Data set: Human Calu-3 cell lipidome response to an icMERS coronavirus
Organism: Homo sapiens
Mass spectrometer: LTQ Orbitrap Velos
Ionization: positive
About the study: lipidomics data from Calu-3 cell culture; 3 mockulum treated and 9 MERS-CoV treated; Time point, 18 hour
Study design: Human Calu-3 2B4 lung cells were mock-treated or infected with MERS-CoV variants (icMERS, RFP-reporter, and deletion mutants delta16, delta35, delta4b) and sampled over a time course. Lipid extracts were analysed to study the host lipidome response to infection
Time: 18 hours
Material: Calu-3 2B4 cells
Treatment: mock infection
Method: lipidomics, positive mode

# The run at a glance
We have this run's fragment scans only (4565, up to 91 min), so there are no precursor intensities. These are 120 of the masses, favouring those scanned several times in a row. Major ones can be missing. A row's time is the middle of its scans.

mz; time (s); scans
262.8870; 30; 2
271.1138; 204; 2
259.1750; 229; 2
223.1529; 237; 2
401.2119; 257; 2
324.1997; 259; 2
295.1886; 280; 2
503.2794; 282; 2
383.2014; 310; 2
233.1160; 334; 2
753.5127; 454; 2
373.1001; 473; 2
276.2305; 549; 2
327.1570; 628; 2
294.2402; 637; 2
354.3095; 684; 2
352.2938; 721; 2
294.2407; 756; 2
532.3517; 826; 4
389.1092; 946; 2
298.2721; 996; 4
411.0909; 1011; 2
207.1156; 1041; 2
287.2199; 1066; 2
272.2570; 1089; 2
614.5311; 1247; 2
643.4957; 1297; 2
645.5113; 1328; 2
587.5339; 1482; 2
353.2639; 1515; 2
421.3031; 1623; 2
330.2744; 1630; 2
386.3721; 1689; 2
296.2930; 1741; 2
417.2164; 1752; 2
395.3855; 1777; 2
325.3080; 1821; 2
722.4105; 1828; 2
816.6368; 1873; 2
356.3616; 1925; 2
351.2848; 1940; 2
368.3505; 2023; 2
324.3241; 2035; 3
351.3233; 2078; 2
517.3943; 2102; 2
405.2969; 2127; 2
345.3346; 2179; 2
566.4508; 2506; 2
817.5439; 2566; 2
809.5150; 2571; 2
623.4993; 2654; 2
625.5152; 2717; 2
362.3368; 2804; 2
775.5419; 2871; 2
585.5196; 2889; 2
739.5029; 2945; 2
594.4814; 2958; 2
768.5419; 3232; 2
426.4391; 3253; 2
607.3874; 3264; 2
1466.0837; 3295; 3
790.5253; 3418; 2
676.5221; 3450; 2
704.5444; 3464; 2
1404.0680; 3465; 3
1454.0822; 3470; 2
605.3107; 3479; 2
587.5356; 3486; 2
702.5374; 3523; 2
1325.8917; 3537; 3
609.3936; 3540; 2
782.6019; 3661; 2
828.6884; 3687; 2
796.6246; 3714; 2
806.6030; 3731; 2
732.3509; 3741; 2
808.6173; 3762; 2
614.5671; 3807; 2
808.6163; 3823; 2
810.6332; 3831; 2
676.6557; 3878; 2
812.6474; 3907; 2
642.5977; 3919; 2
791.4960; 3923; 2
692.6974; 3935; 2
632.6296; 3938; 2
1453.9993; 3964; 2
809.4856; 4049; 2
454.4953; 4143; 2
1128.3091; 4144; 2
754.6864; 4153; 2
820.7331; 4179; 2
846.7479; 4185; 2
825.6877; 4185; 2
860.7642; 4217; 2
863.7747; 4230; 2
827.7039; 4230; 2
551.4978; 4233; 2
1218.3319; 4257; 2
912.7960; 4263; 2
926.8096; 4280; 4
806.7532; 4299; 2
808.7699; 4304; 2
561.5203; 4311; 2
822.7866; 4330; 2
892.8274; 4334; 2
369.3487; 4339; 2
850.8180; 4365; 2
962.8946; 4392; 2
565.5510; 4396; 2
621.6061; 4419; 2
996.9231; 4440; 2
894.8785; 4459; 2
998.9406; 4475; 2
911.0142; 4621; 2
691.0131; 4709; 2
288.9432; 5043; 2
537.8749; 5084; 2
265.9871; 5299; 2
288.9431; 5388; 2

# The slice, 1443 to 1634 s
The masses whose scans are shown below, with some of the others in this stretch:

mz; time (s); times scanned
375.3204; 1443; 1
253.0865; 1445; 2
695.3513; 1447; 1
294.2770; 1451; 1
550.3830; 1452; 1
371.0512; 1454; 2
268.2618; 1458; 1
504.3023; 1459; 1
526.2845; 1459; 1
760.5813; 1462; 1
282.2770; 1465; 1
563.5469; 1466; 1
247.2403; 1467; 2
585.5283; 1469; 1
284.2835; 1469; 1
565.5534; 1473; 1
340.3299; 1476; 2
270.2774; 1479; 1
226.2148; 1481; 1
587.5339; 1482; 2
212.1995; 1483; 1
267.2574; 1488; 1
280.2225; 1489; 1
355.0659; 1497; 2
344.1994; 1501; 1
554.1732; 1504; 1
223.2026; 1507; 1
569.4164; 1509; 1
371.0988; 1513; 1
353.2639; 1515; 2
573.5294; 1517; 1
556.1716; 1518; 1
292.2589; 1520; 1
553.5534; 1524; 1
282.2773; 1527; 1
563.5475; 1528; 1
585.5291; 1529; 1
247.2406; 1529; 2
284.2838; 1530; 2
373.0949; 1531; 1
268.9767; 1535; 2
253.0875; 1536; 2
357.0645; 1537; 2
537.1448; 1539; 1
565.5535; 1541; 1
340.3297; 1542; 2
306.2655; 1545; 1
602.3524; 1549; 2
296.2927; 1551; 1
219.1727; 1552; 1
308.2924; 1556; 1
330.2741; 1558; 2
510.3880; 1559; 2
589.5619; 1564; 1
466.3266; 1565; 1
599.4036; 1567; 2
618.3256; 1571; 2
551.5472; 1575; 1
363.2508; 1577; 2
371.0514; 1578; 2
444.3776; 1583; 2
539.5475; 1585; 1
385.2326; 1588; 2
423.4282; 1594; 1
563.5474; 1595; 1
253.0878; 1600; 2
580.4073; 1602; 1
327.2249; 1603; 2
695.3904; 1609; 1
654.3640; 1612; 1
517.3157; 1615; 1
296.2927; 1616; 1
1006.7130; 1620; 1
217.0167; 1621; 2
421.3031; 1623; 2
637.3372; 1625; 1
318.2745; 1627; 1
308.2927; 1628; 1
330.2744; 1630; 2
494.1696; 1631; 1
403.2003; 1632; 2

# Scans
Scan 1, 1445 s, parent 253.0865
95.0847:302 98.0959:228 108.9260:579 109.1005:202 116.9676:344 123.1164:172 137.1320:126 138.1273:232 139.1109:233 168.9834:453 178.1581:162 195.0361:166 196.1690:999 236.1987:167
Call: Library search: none. No formula scored well. Fragments with one fitting formula: 98.0959 C6H12N+, 95.0847 C7H11+.

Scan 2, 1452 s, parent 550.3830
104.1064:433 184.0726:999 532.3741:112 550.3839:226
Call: lysophosphatidylcholine; LPC 20:1; C28H56NO7P; [M+H]+.
Peak formulas, by exact mass:
104.1064 = C5H14NO+
184.0726 = C5H15NO4P+
532.3741 = C28H55NO6P+ (H2O lost)
550.3839 = C28H57NO7P+ (precursor)

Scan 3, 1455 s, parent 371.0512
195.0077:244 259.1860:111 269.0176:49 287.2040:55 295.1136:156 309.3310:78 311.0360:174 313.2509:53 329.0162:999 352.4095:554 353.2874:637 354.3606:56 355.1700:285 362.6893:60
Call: Reads as metal adduct ion. A better scan would help confirm this.

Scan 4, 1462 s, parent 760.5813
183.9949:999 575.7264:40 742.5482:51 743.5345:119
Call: Tentatively the lipid PC 34:1 (C42H82NO8P, [M+H]+).

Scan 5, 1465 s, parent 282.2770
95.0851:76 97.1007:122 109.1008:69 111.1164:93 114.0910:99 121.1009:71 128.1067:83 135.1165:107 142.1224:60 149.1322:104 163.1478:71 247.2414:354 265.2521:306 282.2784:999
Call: The ion is C18H36NO+.
Peak formulas, by exact mass:
95.0851 = C7H11+
97.1007 = C7H13+
109.1008 = C8H13+
111.1164 = C8H15+
114.0910 = C6H12NO+
121.1009 = C9H13+
128.1067 = C7H14NO+
135.1165 = C10H15+
142.1224 = C8H16NO+
149.1322 = C11H17+
247.2414 = C18H31+ (H2O + NH3 lost)
265.2521 = C18H33O+ (NH3 lost)
282.2784 = C18H36NO+ (precursor)

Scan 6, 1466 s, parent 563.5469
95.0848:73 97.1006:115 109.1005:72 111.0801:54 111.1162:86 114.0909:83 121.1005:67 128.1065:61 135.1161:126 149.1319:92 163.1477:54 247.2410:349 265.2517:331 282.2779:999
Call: The ion is C36H71N2O2+.
Peak formulas, by exact mass:
95.0848 = C7H11+
97.1006 = C7H13+
109.1005 = C8H13+
111.0801 = C7H11O+
111.1162 = C8H15+
114.0909 = C6H12NO+
121.1005 = C9H13+
128.1065 = C7H14NO+
135.1161 = C10H15+
149.1319 = C11H17+
163.1477 = C12H19+
247.2410 = C18H31+
265.2517 = C18H33O+
282.2779 = C18H36NO+

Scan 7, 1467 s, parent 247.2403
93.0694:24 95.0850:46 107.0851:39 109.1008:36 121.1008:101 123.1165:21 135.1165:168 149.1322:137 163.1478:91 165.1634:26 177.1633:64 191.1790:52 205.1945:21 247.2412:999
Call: The ion is C18H31+. May be an in-source fragment.
Peak formulas, by exact mass:
93.0694 = C7H9+
95.0850 = C7H11+
107.0851 = C8H11+
109.1008 = C8H13+
121.1008 = C9H13+
123.1165 = C9H15+
135.1165 = C10H15+
149.1322 = C11H17+ (C7H14 lost)
163.1478 = C12H19+ (C6H12 lost)
165.1634 = C12H21+ (C6H10 lost)
177.1633 = C13H21+ (C5H10 lost)
191.1790 = C14H23+ (C4H8 lost)
205.1945 = C15H25+ (C3H6 lost)
247.2412 = C18H31+ (precursor)

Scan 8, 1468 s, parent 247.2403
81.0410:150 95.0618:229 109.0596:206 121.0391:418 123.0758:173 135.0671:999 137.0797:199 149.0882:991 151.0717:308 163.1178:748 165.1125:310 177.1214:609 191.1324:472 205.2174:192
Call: The ion is C18H31+. A better scan would help confirm this. Much of the strong signal is not assigned to this ion.

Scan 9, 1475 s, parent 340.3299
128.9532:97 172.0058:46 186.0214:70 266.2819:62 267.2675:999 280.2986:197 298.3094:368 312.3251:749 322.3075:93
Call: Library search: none. Ranked ion formulas (unconfirmed): C20H42N3O+ 0.57. The first would be C20H41N3O as [M+H]+. Assuming C20H42N3O+: assigned product ions: 298.3094 C19H40NO+, 280.2986 C19H38N+, 267.2675 C18H35O+.

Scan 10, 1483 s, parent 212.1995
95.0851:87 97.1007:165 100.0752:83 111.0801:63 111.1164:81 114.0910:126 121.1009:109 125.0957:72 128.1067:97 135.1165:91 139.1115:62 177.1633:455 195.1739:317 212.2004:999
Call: The ion is C13H26NO+.
Peak formulas, by exact mass:
95.0851 = C7H11+
97.1007 = C7H13+
100.0752 = C5H10NO+
111.0801 = C7H11O+
111.1164 = C8H15+
114.0910 = C6H12NO+ (C7H14 lost)
125.0957 = C8H13O+ (C5H13N lost)
128.1067 = C7H14NO+ (C6H12 lost)
135.1165 = C10H15+
139.1115 = C9H15O+ (C4H11N lost)
177.1633 = C13H21+ (H2O + NH3 lost)
195.1739 = C13H23O+ (NH3 lost)
212.2004 = C13H26NO+ (precursor)

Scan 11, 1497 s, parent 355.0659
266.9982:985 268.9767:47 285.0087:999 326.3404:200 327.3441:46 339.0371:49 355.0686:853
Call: Reads as siloxane background ion.

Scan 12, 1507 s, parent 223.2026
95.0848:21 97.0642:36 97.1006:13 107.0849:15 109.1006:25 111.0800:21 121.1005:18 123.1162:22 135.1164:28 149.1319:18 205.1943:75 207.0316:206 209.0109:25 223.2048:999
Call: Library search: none. No formula scored well. Fragments with one fitting formula: 149.1319 C11H17+.

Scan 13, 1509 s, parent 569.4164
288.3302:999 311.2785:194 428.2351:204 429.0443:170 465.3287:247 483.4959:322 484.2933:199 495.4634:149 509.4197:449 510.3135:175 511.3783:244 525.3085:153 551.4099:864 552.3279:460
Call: Best ion formula, uncertain: C36H57O5+.

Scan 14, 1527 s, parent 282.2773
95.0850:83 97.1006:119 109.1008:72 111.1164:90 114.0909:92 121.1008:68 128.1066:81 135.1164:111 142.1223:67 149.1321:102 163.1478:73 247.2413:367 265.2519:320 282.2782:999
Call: The ion is C18H36NO+.
Peak formulas, by exact mass:
95.0850 = C7H11+
97.1006 = C7H13+
109.1008 = C8H13+
111.1164 = C8H15+
114.0909 = C6H12NO+
121.1008 = C9H13+
128.1066 = C7H14NO+
135.1164 = C10H15+
142.1223 = C8H16NO+
149.1321 = C11H17+
247.2413 = C18H31+ (H2O + NH3 lost)
265.2519 = C18H33O+ (NH3 lost)
282.2782 = C18H36NO+ (precursor)

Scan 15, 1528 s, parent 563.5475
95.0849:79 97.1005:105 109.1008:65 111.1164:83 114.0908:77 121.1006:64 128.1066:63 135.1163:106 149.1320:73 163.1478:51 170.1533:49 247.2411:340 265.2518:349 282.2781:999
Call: The ion is C36H71N2O2+. Likely class: Fatty Acyls.
Peak formulas, by exact mass:
95.0849 = C7H11+
97.1005 = C7H13+
109.1008 = C8H13+
111.1164 = C8H15+
114.0908 = C6H12NO+
121.1006 = C9H13+
128.1066 = C7H14NO+
135.1163 = C10H15+
149.1320 = C11H17+
163.1478 = C12H19+
170.1533 = C10H20NO+
247.2411 = C18H31+
265.2518 = C18H33O+
282.2781 = C18H36NO+

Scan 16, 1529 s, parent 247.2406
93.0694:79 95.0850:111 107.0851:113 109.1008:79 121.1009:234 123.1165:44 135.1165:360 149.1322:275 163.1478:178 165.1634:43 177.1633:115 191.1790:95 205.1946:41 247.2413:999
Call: The ion is C18H31+. May be an in-source fragment.
Peak formulas, by exact mass:
93.0694 = C7H9+
95.0850 = C7H11+
107.0851 = C8H11+
109.1008 = C8H13+
121.1009 = C9H13+
123.1165 = C9H15+
135.1165 = C10H15+
149.1322 = C11H17+ (C7H14 lost)
163.1478 = C12H19+ (C6H12 lost)
165.1634 = C12H21+ (C6H10 lost)
177.1633 = C13H21+ (C5H10 lost)
191.1790 = C14H23+ (C4H8 lost)
205.1946 = C15H25+ (C3H6 lost)
247.2413 = C18H31+ (precursor)

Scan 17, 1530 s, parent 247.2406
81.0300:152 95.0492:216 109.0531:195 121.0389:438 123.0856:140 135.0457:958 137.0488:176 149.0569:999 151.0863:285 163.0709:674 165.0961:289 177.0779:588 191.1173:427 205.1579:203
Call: The ion is C18H31+. A better scan would help confirm this. Much of the strong signal is not assigned to this ion.

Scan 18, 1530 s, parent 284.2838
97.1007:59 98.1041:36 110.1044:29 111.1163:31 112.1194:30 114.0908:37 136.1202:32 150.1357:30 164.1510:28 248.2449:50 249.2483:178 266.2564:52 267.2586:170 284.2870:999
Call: Best ion formula, uncertain: C18H36NO+. What was isolated is the M+2 isotope of that ion.

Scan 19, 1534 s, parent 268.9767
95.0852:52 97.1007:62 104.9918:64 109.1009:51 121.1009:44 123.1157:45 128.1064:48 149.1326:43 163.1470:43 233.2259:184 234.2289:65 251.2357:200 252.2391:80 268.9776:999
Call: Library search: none. No formula scored well.

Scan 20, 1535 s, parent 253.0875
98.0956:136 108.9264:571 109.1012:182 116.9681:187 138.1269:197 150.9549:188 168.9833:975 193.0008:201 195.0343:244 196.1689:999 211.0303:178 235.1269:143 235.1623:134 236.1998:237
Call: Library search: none. No formula scored well. Fragments with one fitting formula: 109.1012 C8H13+.

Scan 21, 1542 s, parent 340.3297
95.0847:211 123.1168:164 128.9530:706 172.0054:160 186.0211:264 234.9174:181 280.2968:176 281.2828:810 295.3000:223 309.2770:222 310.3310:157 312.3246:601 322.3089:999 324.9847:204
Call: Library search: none. No formula scored well. Fragments with one fitting formula: 123.1168 C9H15+, 95.0847 C7H11+.

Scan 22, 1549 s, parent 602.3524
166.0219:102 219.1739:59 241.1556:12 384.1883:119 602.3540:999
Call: Likely Cn1c(=O)n(Cc2cc(C(C)(C)C)c(O)c(C(C)(C)C)c2)c(=O)n(Cc2cc(C(C)(C)C)c(O)c(C(C)(C)C)c2)c1=O (C34H49N3O5, [M+Na]+). Likely class: Benzene and substituted derivatives.
Peak formulas, by exact mass:
166.0219 = C4H5N3NaO3+
219.1739 = C15H23O+ from *Cc1cc(C(C)(C)C)c(O)c(C(C)(C)C)c1
241.1556 = C15H22NaO+
384.1883 = C19H27N3NaO4+
602.3540 = C34H49N3NaO5+ (precursor)
Chance of each structure for C34H49N3O5 [M+Na]+:
Cn1c(=O)n(Cc2cc(C(C)(C)C)c(O)c(C(C)(C)C)c2)c(=O)n(Cc2cc(C(C)(C)C)c(O)c(C(C)(C)C)c2)c1=O, p=77%
something else, p=23%

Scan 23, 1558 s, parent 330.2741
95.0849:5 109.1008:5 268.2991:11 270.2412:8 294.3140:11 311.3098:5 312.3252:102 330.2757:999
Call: The ion is C20H37NNaO+. Another ion of the same compound would help confirm this.

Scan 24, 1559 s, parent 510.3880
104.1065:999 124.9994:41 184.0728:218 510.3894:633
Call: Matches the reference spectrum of LPC O-18:0: C26H56NO6P, ion [M+H]+.
Peak formulas, by exact mass:
104.1065 = C5H14NO+
124.9994 = C2H6O4P+
184.0728 = C5H15NO4P+
510.3894 = C26H57NO6P+ (precursor)

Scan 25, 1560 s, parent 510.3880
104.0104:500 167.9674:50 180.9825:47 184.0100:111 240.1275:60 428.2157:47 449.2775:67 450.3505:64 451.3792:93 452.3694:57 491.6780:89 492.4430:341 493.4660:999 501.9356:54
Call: Best ion formula, uncertain: C26H57NO6P+.

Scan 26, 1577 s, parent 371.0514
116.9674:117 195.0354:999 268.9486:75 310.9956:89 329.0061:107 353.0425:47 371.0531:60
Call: Reads as metal adduct ion.

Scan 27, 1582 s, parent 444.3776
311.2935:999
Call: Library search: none. Ranked ion formulas (unconfirmed): C24H50N3O4+ 0.10.

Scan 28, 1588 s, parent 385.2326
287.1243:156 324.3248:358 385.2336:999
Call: The ion is C22H34NaO4+.

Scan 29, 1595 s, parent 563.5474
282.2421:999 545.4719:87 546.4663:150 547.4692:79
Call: The ion is C36H71N2O2+. A better scan would help confirm this.
Peak formulas, by exact mass:
282.2421 = C17H32NO2+

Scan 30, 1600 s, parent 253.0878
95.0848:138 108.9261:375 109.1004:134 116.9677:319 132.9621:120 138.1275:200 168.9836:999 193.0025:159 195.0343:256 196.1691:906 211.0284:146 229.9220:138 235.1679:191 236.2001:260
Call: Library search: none. No formula scored well. Fragments with one fitting formula: 109.1004 C8H13+, 95.0848 C7H11+.

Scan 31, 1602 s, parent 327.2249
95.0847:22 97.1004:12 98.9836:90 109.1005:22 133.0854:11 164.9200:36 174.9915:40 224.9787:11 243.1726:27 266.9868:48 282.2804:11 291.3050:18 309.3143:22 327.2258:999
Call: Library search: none. No formula scored well. Fragments with one fitting formula: 109.1005 C8H13+, 97.1004 C7H13+, 95.0847 C7H11+.

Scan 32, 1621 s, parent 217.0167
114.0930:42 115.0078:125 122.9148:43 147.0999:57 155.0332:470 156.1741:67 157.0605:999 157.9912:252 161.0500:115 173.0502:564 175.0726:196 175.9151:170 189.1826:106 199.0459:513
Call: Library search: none. No formula scored well.

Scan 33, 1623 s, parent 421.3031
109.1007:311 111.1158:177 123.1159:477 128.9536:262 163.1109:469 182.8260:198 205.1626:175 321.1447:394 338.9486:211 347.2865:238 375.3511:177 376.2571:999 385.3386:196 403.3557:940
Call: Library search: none. No formula scored well. Fragments with one fitting formula: 123.1159 C9H15+, 111.1158 C8H15+, 109.1007 C8H13+.

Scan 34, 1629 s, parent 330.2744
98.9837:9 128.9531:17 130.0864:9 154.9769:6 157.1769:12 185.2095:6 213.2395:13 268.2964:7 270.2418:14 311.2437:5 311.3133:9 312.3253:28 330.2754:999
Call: The ion is C20H37NNaO+. Another ion of the same compound would help confirm this.

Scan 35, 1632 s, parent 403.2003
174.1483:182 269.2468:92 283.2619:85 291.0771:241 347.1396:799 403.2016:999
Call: Best ion formula, uncertain: C23H32O4P+.
Peak formulas, by exact mass:
291.0771 = C15H16O4P+
347.1396 = C19H24O4P+ (C4H8 lost)
403.2016 = C23H32O4P+ (precursor)
Chance of each structure for C23H31O4P [M+H]+:
Cc1cc2c(c(C(C)(C)C)c1)OP(=O)(O)Oc1c(cc(C)cc1C(C)(C)C)C2, p=15%
something else, p=85%

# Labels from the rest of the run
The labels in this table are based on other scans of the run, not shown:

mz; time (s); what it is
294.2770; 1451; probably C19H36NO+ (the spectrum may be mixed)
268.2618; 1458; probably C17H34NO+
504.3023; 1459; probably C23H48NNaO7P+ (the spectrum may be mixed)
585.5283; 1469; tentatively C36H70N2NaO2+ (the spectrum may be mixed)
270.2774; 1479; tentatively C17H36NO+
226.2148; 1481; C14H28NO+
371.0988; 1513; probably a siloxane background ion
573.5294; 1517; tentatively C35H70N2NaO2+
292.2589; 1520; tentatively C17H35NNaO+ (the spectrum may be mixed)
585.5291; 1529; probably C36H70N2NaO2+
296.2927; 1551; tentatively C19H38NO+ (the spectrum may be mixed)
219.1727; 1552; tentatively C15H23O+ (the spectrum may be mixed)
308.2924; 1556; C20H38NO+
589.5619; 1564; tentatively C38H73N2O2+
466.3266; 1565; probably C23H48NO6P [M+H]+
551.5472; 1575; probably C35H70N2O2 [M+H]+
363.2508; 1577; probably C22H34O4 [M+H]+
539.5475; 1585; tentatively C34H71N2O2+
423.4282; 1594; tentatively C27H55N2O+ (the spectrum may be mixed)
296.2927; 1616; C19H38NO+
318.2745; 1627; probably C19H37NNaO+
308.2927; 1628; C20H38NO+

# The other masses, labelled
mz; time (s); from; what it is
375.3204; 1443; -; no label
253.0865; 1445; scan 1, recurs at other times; no label (perhaps background, or a peak's tail)
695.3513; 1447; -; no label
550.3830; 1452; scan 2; LPC 20:1, C28H56NO7P [M+H]+
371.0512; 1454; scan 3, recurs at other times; probably a metal adduct ion (perhaps background, or a peak's tail)
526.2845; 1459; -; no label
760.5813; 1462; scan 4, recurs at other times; tentatively PC 34:1, C42H82NO8P [M+H]+ (perhaps background, or a peak's tail)
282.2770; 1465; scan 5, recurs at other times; C18H36NO+ (perhaps background, or a peak's tail)
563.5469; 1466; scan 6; C36H71N2O2+
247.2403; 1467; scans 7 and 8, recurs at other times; C18H31+ (perhaps background, or a peak's tail)
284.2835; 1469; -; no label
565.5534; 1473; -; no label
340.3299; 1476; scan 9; no label
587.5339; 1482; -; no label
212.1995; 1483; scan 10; C13H26NO+
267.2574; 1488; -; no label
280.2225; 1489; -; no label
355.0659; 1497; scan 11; probably a siloxane background ion
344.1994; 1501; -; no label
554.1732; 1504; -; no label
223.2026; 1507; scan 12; no label
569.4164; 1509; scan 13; tentatively C36H57O5+
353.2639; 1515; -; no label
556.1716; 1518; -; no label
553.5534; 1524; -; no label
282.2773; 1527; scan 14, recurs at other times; C18H36NO+ (perhaps background, or a peak's tail)
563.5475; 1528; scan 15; C36H71N2O2+
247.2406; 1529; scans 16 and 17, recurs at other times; C18H31+ (perhaps background, or a peak's tail)
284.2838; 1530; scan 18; perhaps an isotope peak of C18H36NO+
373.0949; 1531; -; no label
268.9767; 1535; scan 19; no label
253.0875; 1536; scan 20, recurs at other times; no label (perhaps background, or a peak's tail)
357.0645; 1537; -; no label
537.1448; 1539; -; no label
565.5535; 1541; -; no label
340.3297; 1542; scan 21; no label
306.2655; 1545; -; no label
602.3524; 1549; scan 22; likely Cn1c(=O)n(Cc2cc(C(C)(C)C)c(O)c(C(C)(C)C)c2)c(=O)n(Cc2cc(C(C)(C)C)c(O)c(C(C)(C)C)c2)c1=O, C34H49N3O5 [M+Na]+, usually a lab contaminant
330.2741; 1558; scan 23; probably C20H37NNaO+
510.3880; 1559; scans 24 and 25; putatively LPC O-18:0, C26H56NO6P [M+H]+
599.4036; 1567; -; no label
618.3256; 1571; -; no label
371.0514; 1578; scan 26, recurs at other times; probably a metal adduct ion (perhaps background, or a peak's tail)
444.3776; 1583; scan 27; no label
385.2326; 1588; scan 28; probably C22H34NaO4+
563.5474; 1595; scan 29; probably C36H71N2O2+
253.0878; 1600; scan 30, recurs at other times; no label (perhaps background, or a peak's tail)
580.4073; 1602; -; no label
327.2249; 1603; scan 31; no label
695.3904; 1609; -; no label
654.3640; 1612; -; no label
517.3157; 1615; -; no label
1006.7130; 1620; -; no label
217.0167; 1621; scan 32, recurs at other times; no label (perhaps background, or a peak's tail)
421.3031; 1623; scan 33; no label
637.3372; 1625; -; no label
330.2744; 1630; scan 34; probably C20H37NNaO+
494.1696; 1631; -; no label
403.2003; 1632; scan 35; tentatively C23H32O4P+